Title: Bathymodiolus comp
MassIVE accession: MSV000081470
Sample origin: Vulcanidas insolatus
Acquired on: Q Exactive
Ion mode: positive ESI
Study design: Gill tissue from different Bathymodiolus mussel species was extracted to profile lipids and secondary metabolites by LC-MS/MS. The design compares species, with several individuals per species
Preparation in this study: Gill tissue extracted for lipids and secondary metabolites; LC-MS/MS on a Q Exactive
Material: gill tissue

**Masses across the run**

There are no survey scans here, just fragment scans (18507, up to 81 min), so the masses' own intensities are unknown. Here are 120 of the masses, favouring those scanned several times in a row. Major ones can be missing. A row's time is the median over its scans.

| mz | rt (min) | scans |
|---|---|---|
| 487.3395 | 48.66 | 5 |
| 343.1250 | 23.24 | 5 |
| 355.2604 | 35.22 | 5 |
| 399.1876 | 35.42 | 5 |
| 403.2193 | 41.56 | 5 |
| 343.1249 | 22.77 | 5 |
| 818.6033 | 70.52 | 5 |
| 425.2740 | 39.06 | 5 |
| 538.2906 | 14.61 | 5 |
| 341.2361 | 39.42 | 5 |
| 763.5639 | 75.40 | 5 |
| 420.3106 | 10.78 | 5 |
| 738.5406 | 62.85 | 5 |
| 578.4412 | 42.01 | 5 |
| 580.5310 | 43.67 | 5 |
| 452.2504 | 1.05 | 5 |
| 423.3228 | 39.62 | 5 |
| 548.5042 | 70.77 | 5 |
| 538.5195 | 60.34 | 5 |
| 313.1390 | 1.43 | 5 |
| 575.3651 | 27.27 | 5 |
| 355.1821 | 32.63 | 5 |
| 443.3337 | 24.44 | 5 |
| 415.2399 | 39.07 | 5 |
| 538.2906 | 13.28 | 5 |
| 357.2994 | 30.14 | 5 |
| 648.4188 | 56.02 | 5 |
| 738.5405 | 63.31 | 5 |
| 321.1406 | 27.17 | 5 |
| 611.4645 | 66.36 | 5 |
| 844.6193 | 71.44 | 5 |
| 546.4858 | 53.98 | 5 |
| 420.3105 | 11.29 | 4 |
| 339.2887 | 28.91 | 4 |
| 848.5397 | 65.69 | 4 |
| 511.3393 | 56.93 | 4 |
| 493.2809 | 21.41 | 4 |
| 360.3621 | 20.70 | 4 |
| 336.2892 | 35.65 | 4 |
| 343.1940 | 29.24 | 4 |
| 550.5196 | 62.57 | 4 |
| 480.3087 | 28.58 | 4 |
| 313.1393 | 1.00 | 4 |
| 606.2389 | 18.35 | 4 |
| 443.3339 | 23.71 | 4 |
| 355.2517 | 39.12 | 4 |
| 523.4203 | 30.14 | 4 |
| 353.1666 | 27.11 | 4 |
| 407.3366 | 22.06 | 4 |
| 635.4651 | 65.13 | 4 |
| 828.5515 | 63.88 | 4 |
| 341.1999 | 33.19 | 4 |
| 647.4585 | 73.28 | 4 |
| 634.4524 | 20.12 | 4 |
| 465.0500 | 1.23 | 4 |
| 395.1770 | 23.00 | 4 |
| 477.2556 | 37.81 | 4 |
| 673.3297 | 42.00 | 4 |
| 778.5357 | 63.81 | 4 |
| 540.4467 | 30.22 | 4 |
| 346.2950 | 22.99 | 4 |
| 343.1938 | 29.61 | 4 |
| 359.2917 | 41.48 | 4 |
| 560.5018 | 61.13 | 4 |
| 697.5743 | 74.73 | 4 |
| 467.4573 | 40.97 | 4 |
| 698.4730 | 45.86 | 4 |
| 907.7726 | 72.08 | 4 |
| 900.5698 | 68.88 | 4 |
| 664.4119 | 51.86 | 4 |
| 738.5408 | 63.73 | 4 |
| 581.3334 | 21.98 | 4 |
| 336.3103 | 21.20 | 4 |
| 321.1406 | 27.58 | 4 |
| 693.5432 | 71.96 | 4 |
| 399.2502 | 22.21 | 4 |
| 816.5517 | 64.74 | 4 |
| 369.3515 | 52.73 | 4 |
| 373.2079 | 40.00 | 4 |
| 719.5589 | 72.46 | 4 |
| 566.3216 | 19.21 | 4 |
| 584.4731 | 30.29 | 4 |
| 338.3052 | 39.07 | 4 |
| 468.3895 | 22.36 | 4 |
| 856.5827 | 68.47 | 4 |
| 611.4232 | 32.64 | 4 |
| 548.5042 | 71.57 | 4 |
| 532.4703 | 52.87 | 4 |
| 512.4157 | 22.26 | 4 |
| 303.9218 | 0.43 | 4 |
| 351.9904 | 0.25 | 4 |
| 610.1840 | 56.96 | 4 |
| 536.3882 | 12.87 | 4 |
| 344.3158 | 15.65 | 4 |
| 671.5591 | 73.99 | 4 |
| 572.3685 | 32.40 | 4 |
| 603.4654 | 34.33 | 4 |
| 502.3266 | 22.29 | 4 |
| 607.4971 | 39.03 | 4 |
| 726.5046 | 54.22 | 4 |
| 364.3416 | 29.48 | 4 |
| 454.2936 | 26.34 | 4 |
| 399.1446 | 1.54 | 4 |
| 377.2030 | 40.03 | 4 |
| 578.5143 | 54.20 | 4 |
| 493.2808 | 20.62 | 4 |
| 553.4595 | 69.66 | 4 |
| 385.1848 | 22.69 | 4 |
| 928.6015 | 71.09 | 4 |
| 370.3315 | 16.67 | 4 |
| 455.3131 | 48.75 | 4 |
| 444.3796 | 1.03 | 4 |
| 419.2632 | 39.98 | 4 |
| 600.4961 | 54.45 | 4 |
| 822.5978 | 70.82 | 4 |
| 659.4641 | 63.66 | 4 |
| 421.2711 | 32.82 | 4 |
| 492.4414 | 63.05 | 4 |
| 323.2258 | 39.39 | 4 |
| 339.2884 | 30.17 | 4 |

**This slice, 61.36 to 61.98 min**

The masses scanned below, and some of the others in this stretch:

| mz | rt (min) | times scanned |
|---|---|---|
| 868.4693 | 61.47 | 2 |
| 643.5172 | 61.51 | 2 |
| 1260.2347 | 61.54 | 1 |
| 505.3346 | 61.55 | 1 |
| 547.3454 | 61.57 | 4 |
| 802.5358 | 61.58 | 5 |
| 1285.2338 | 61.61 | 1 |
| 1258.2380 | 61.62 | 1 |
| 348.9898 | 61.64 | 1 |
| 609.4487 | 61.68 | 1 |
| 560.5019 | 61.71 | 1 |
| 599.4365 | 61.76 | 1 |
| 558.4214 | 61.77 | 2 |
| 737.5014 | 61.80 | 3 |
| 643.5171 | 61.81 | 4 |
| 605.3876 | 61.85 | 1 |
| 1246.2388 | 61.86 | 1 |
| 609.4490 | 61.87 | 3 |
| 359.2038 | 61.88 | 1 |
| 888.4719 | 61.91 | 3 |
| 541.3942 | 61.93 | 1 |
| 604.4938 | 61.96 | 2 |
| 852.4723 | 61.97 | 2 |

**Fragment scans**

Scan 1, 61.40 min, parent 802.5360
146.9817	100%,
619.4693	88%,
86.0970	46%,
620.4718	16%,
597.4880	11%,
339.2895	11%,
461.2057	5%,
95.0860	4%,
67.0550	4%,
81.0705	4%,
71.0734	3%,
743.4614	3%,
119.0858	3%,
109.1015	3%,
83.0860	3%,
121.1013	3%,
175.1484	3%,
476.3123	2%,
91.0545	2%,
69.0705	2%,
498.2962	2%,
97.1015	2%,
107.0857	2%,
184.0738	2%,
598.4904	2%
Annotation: Best ion formula, uncertain: C44H78NNaO8P+. Class: Glycerophospholipids.
Assigned peaks: 67.0550 = C5H7+ | 86.0970 = C5H12N+ | 95.0860 = C7H11+ | 146.9817 = C2H5NaO4P+ | 339.2895 = C21H39O3+ | 619.4693 = C32H69NaO7P+

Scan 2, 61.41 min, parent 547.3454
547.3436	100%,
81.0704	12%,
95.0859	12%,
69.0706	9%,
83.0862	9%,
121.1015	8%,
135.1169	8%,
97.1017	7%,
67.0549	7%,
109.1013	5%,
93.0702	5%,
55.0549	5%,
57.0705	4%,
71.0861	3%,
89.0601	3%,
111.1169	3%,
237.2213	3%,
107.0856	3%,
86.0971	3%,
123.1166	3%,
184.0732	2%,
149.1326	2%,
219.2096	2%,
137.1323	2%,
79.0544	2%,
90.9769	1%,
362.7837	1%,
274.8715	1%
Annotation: Small ions: 149.1326 C11H17+, 135.1169 C10H15+, 121.1015 C9H13+, 111.1169 C8H15+, 109.1013 C8H13+, 107.0856 C8H11+, 97.1017 C7H13+, 95.0859 C7H11+, 93.0702 C7H9+, 89.0601 C4H9O2+, 86.0971 C5H12N+, 83.0862 C6H11+, 81.0704 C6H9+, 79.0544 C6H7+, 71.0861 C5H11+, 69.0706 C5H9+, 67.0549 C5H7+, 57.0705 C4H9+, 55.0549 C4H7+.

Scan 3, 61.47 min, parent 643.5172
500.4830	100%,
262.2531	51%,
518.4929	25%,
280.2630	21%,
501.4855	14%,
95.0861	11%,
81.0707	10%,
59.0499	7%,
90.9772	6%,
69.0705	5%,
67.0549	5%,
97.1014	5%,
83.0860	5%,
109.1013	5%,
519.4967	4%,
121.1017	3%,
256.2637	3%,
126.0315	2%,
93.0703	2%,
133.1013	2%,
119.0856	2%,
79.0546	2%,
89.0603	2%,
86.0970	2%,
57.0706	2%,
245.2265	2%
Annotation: [M+H]+ of C36H71N2O5P; a weak lead is CCCCCCCCCC=CCCC=CC(O)C(COP(=O)(O)CCN)NC(=O)CCCCCCCCCCCCCCC or something close to it. Class: Sphingolipids.
Assigned peaks: 59.0499 = C3H7O+ | 67.0549 = C5H7+ | 69.0705 = C5H9+ | 81.0707 = C6H9+ | 83.0860 = C6H11+ | 95.0861 = C7H11+ | 97.1014 = C7H13+ | 109.1013 = C8H13+ | 262.2531 = C18H32N+ | 500.4830 = C34H62NO+
Chance of each structure for C36H71N2O5P [M+H]+: CCCCCCCCCC=CCCC=CC(O)C(COP(=O)(O)CCN)NC(=O)CCCCCCCCCCCCCCC (0.28) | none of these (0.72)

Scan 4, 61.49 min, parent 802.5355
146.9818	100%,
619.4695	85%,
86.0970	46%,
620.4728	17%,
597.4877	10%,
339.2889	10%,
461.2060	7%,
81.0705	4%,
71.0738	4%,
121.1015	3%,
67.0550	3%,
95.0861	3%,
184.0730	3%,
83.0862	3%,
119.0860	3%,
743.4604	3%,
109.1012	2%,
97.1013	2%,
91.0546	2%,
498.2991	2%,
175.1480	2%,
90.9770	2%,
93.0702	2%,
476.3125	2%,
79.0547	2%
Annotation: Best ion formula, uncertain: C44H78NNaO8P+.
Assigned peaks: 86.0970 = C5H12N+ | 146.9818 = C2H5NaO4P+ | 339.2889 = C19H40NaO3+

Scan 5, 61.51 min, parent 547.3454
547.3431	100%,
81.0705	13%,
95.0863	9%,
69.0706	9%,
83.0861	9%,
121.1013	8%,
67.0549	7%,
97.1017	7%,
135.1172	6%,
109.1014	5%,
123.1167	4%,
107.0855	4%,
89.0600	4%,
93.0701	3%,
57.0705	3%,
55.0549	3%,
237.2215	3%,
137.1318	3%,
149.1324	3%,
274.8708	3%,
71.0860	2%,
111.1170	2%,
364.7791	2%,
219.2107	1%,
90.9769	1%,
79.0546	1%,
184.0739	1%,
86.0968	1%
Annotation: Small ions: 149.1324 C11H17+, 135.1172 C10H15+, 123.1167 C9H15+, 121.1013 C9H13+, 111.1170 C8H15+, 109.1014 C8H13+, 107.0855 C8H11+, 97.1017 C7H13+, 95.0863 C7H11+, 93.0701 C7H9+, 89.0600 C4H9O2+, 86.0968 C5H12N+, 83.0861 C6H11+, 81.0705 C6H9+, 79.0546 C6H7+, 71.0860 C5H11+, 69.0706 C5H9+, 67.0549 C5H7+, 57.0705 C4H9+, 55.0549 C4H7+. Tentative formulas, best first: C32H51O5S+, score 0.35; C26H52NaO10+, score 0.10.

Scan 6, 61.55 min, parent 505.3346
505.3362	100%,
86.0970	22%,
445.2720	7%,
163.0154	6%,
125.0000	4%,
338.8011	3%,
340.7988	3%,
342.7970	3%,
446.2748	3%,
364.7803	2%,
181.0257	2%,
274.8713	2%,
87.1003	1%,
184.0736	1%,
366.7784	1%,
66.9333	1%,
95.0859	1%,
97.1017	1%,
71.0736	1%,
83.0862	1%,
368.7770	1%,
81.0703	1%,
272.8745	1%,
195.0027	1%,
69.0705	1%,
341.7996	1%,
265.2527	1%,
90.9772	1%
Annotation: Small ions: 95.0859 C7H11+, 86.0970 C5H12N+.

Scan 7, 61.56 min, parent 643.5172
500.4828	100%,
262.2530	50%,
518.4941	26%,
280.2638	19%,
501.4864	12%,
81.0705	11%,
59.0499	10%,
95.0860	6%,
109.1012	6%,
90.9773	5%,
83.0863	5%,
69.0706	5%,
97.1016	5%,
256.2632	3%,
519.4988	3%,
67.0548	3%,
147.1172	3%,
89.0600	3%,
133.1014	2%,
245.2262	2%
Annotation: [M+H]+ of C36H71N2O5P; a weak lead is CCCCCCCCCC=CCCC=CC(O)C(COP(=O)(O)CCN)NC(=O)CCCCCCCCCCCCCCC or something close to it. Class: Sphingolipids.
Assigned peaks: 59.0499 = C3H7O+ | 69.0706 = C5H9+ | 81.0705 = C6H9+ | 83.0863 = C6H11+ | 95.0860 = C7H11+ | 97.1016 = C7H13+ | 109.1012 = C8H13+ | 262.2530 = C18H32N+ | 280.2638 = C18H34NO+ | 500.4828 = C34H62NO+ | 518.4941 = C34H64NO2+
Chance of each structure for C36H71N2O5P [M+H]+: CCCCCCCCCC=CCCC=CC(O)C(COP(=O)(O)CCN)NC(=O)CCCCCCCCCCCCCCC (0.28) | none of these (0.72)

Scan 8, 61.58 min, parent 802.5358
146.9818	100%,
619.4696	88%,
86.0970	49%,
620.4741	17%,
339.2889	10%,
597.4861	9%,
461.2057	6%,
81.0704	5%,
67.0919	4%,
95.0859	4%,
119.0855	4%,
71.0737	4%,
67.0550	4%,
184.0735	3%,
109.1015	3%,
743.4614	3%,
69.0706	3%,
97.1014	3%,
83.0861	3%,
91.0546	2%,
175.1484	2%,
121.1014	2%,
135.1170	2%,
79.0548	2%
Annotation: Best ion formula, uncertain: C44H78NNaO8P+.
Assigned peaks: 81.0704 = C6H9+ | 86.0970 = C5H12N+ | 95.0859 = C7H11+ | 146.9818 = C2H5NaO4P+ | 339.2889 = C19H40NaO3+

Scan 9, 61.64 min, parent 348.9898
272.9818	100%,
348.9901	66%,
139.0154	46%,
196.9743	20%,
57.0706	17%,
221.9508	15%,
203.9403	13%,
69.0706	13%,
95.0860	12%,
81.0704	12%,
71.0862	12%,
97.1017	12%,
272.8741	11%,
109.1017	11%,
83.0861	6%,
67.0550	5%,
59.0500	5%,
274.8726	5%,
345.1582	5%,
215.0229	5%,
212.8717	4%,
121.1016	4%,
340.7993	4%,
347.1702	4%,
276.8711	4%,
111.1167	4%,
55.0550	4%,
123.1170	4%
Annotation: Ion formula C9H18Cl3NaO4P+; adduct and structure open.

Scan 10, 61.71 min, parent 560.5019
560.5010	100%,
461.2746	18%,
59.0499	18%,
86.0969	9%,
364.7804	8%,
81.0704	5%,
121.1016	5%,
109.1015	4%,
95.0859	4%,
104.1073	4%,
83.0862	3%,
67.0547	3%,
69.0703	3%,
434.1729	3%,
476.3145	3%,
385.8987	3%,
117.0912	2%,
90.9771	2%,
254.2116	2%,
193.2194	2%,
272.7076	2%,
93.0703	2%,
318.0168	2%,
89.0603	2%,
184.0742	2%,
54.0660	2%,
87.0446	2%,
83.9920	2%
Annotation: Best ion formula, uncertain: C34H67NNaO3+. This ion alone may not settle the call.
Assigned peaks: 59.0499 = C3H7O+ | 67.0547 = C5H7+ | 69.0703 = C5H9+ | 81.0704 = C6H9+ | 83.0862 = C6H11+ | 86.0969 = C5H12N+ | 87.0446 = C4H7O2+ | 93.0703 = C7H9+ | 95.0859 = C7H11+ | 104.1073 = C5H14NO+ | 109.1015 = C8H13+ | 117.0912 = C6H13O2+ | 121.1016 = C9H13+ | 254.2116 = C15H28NO2+ | 560.5010 = C34H67NNaO3+ precursor

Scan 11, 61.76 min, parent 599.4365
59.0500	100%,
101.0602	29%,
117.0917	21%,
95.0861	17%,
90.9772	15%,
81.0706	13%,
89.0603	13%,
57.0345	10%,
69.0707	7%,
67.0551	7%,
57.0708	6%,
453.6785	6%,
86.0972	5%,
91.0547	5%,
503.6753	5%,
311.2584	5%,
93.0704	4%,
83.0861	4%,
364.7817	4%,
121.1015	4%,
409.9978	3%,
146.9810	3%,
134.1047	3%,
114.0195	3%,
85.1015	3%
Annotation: [M+H]+ of C30H62O11; probably PPG (10), CC(O)COC(C)COC(C)COC(C)COC(C)COC(C)COC(C)COC(C)COC(C)COC(C)CO or a near isomer.
Assigned peaks: 57.0345 = C3H5O+ | 57.0708 = C4H9+ | 59.0500 = C3H7O+ | 67.0551 = C5H7+ | 69.0707 = C5H9+ | 81.0706 = C6H9+ | 83.0861 = C6H11+ | 89.0603 = C4H9O2+ | 91.0547 = C7H7+ | 93.0704 = C7H9+ | 95.0861 = C7H11+ | 101.0602 = C5H9O2+ | 117.0917 = C6H13O2+ | 311.2584 = C19H35O3+
Chance of each structure for C30H62O11 [M+H]+: PPG (10), CC(O)COC(C)COC(C)COC(C)COC(C)COC(C)COC(C)COC(C)COC(C)COC(C)CO (0.49) | CC(O)COC(C)COC(C)COC(C)COC(C)COCC(C)OCC(C)OCC(C)OCC(C)OCC(C)O (0.11) | none of these (0.40)

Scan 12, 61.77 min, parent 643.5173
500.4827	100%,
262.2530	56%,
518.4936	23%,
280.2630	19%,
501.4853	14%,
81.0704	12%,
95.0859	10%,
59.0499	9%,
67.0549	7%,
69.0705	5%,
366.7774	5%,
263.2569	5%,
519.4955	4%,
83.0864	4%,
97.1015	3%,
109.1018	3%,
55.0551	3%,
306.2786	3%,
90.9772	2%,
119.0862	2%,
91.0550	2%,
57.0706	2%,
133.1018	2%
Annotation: [M+H]+ of C36H71N2O5P; a weak lead is CCCCCCCCCC=CCCC=CC(O)C(COP(=O)(O)CCN)NC(=O)CCCCCCCCCCCCCCC or something close to it. Class: Sphingolipids.
Assigned peaks: 59.0499 = C3H7O+ | 67.0549 = C5H7+ | 69.0705 = C5H9+ | 81.0704 = C6H9+ | 83.0864 = C6H11+ | 95.0859 = C7H11+ | 262.2530 = C18H32N+ | 500.4827 = C34H62NO+ | 518.4936 = C34H64NO2+
Chance of each structure for C36H71N2O5P [M+H]+: CCCCCCCCCC=CCCC=CC(O)C(COP(=O)(O)CCN)NC(=O)CCCCCCCCCCCCCCC (0.28) | none of these (0.72)

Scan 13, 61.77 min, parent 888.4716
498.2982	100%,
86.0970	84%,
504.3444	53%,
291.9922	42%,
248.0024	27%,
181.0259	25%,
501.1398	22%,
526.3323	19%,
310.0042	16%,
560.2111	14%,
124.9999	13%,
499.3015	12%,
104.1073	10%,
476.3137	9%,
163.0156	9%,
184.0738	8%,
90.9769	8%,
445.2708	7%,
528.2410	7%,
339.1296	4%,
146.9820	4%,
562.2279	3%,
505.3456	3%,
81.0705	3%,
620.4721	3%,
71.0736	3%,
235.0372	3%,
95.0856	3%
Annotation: Small ions: 104.1073 C5H14NO+, 86.0970 C5H12N+.

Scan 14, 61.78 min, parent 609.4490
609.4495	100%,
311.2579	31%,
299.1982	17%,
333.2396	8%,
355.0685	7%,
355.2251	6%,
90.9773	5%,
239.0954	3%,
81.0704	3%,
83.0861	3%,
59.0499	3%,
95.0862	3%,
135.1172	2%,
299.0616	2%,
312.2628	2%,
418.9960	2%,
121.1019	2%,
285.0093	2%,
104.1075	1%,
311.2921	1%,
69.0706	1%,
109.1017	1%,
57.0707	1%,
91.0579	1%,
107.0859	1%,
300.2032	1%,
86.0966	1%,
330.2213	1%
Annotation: Ion formula C37H62NaO5+; adduct and structure open.

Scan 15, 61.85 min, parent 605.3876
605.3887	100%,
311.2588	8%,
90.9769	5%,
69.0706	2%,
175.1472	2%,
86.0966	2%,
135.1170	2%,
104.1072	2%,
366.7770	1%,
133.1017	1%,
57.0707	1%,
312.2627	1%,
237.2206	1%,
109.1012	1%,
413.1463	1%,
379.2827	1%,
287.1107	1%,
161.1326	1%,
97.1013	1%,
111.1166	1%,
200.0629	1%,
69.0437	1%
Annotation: Small ions: 161.1326 C12H17+, 135.1170 C10H15+, 133.1017 C10H13+, 109.1012 C8H13+, 104.1072 C5H14NO+, 97.1013 C7H13+, 86.0966 C5H12N+, 69.0706 C5H9+.

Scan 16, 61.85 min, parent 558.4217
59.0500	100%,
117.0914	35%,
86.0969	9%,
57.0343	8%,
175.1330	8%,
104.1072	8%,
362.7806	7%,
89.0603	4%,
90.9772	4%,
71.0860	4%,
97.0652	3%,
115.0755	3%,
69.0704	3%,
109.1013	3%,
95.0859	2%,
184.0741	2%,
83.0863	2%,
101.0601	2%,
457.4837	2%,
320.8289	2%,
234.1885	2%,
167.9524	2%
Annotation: [M+NH4]+ of C27H56O10; probably PPG (9), CC(O)COC(C)COC(C)COC(C)COC(C)COC(C)COC(C)COC(C)COC(C)CO or a near isomer. Class: Organooxygen compounds.
Assigned peaks: 57.0343 = C3H5O+ | 59.0500 = C3H7O+ | 89.0603 = C4H9O2+ | 117.0914 = C6H13O2+ | 175.1330 = C9H19O3+
Chance of each structure for C27H56O10 [M+NH4]+: PPG (9), CC(O)COC(C)COC(C)COC(C)COC(C)COC(C)COC(C)COC(C)COC(C)CO (0.47) | none of these (0.53)

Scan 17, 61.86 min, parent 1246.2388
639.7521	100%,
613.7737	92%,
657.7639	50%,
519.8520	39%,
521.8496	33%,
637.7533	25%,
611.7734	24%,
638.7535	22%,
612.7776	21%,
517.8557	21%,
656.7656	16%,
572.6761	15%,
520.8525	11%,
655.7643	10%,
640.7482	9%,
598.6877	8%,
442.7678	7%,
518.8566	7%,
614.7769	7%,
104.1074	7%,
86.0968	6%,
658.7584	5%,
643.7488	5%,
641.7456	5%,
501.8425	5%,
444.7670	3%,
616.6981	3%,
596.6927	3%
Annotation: Small ions: 104.1074 C5H14NO+, 86.0968 C5H12N+.

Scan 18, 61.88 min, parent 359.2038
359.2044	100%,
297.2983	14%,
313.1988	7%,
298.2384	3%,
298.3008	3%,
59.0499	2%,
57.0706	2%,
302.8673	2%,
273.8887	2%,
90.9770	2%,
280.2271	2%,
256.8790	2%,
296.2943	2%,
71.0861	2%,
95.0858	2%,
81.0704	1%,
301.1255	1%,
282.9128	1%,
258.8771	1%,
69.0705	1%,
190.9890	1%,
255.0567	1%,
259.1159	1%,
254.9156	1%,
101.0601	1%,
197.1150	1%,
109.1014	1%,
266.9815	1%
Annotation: Losses from the precursor: CH2O2 to 313.1988. Small ions: 95.0858 C7H11+, 81.0704 C6H9+, 71.0861 C5H11+, 69.0705 C5H9+, 59.0499 C3H7O+, 57.0706 C4H9+.

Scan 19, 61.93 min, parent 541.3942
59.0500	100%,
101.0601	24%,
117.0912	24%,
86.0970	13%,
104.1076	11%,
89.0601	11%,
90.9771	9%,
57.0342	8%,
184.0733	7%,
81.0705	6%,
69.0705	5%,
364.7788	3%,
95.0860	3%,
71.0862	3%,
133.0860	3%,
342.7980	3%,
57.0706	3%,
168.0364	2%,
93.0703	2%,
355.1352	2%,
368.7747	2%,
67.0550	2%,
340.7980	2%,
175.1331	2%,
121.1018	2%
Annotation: Small ions: 117.0912 C6H13O2+, 104.1076 C5H14NO+, 101.0601 C5H9O2+, 89.0601 C4H9O2+, 86.0970 C5H12N+, 81.0705 C6H9+, 69.0705 C5H9+, 57.0342 C3H5O+.

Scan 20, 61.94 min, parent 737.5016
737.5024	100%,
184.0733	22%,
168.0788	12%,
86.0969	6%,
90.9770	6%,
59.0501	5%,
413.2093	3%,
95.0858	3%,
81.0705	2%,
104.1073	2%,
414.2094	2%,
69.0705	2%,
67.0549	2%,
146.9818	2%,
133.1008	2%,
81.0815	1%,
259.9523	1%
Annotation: Small ions: 104.1073 C5H14NO+, 95.0858 C7H11+, 86.0969 C5H12N+, 81.0705 C6H9+, 69.0705 C5H9+, 67.0549 C5H7+.

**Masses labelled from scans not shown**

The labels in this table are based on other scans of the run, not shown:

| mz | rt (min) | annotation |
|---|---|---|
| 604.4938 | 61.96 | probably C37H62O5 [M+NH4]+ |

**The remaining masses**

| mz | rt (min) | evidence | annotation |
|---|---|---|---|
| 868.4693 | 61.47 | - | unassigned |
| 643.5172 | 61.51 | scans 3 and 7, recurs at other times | tentatively CCCCCCCCCC=CCCC=CC(O)C(COP(=O)(O)CCN)NC(=O)CCCCCCCCCCCCCCC or an isomer, C36H71N2O5P [M+H]+ (perhaps background, or a peak's tail) |
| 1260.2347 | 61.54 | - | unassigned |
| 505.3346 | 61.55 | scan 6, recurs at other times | unassigned (perhaps background, or a peak's tail) |
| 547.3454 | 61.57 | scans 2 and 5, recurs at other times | unassigned (perhaps background, or a peak's tail) |
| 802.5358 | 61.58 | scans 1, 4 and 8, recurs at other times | tentatively C44H78NNaO8P+ (perhaps background, or a peak's tail) |
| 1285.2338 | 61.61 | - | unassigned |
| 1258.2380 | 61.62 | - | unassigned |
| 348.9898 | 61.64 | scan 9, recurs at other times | probably C9H18Cl3NaO4P+ (perhaps background, or a peak's tail) |
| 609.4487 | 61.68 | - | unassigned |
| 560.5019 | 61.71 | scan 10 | tentatively C34H67NNaO3+ |
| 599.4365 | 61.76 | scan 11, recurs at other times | likely PPG (10) or an isomer, C30H62O11 [M+H]+, usually a lab contaminant (perhaps background, or a peak's tail) |
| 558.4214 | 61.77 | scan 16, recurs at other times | likely PPG (9) or an isomer, C27H56O10 [M+NH4]+, usually a lab contaminant (perhaps background, or a peak's tail) |
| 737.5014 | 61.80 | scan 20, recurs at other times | unassigned (perhaps background, or a peak's tail) |
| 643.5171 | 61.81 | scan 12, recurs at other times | tentatively CCCCCCCCCC=CCCC=CC(O)C(COP(=O)(O)CCN)NC(=O)CCCCCCCCCCCCCCC or an isomer, C36H71N2O5P [M+H]+ (perhaps background, or a peak's tail) |
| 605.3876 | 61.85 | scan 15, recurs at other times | unassigned (perhaps background, or a peak's tail) |
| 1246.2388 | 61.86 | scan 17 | unassigned |
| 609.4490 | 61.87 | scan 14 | probably C37H62NaO5+ |
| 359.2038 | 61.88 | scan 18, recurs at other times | unassigned (perhaps background, or a peak's tail) |
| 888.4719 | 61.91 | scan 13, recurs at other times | unassigned (perhaps background, or a peak's tail) |
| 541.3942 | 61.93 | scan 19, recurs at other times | unassigned (perhaps background, or a peak's tail) |
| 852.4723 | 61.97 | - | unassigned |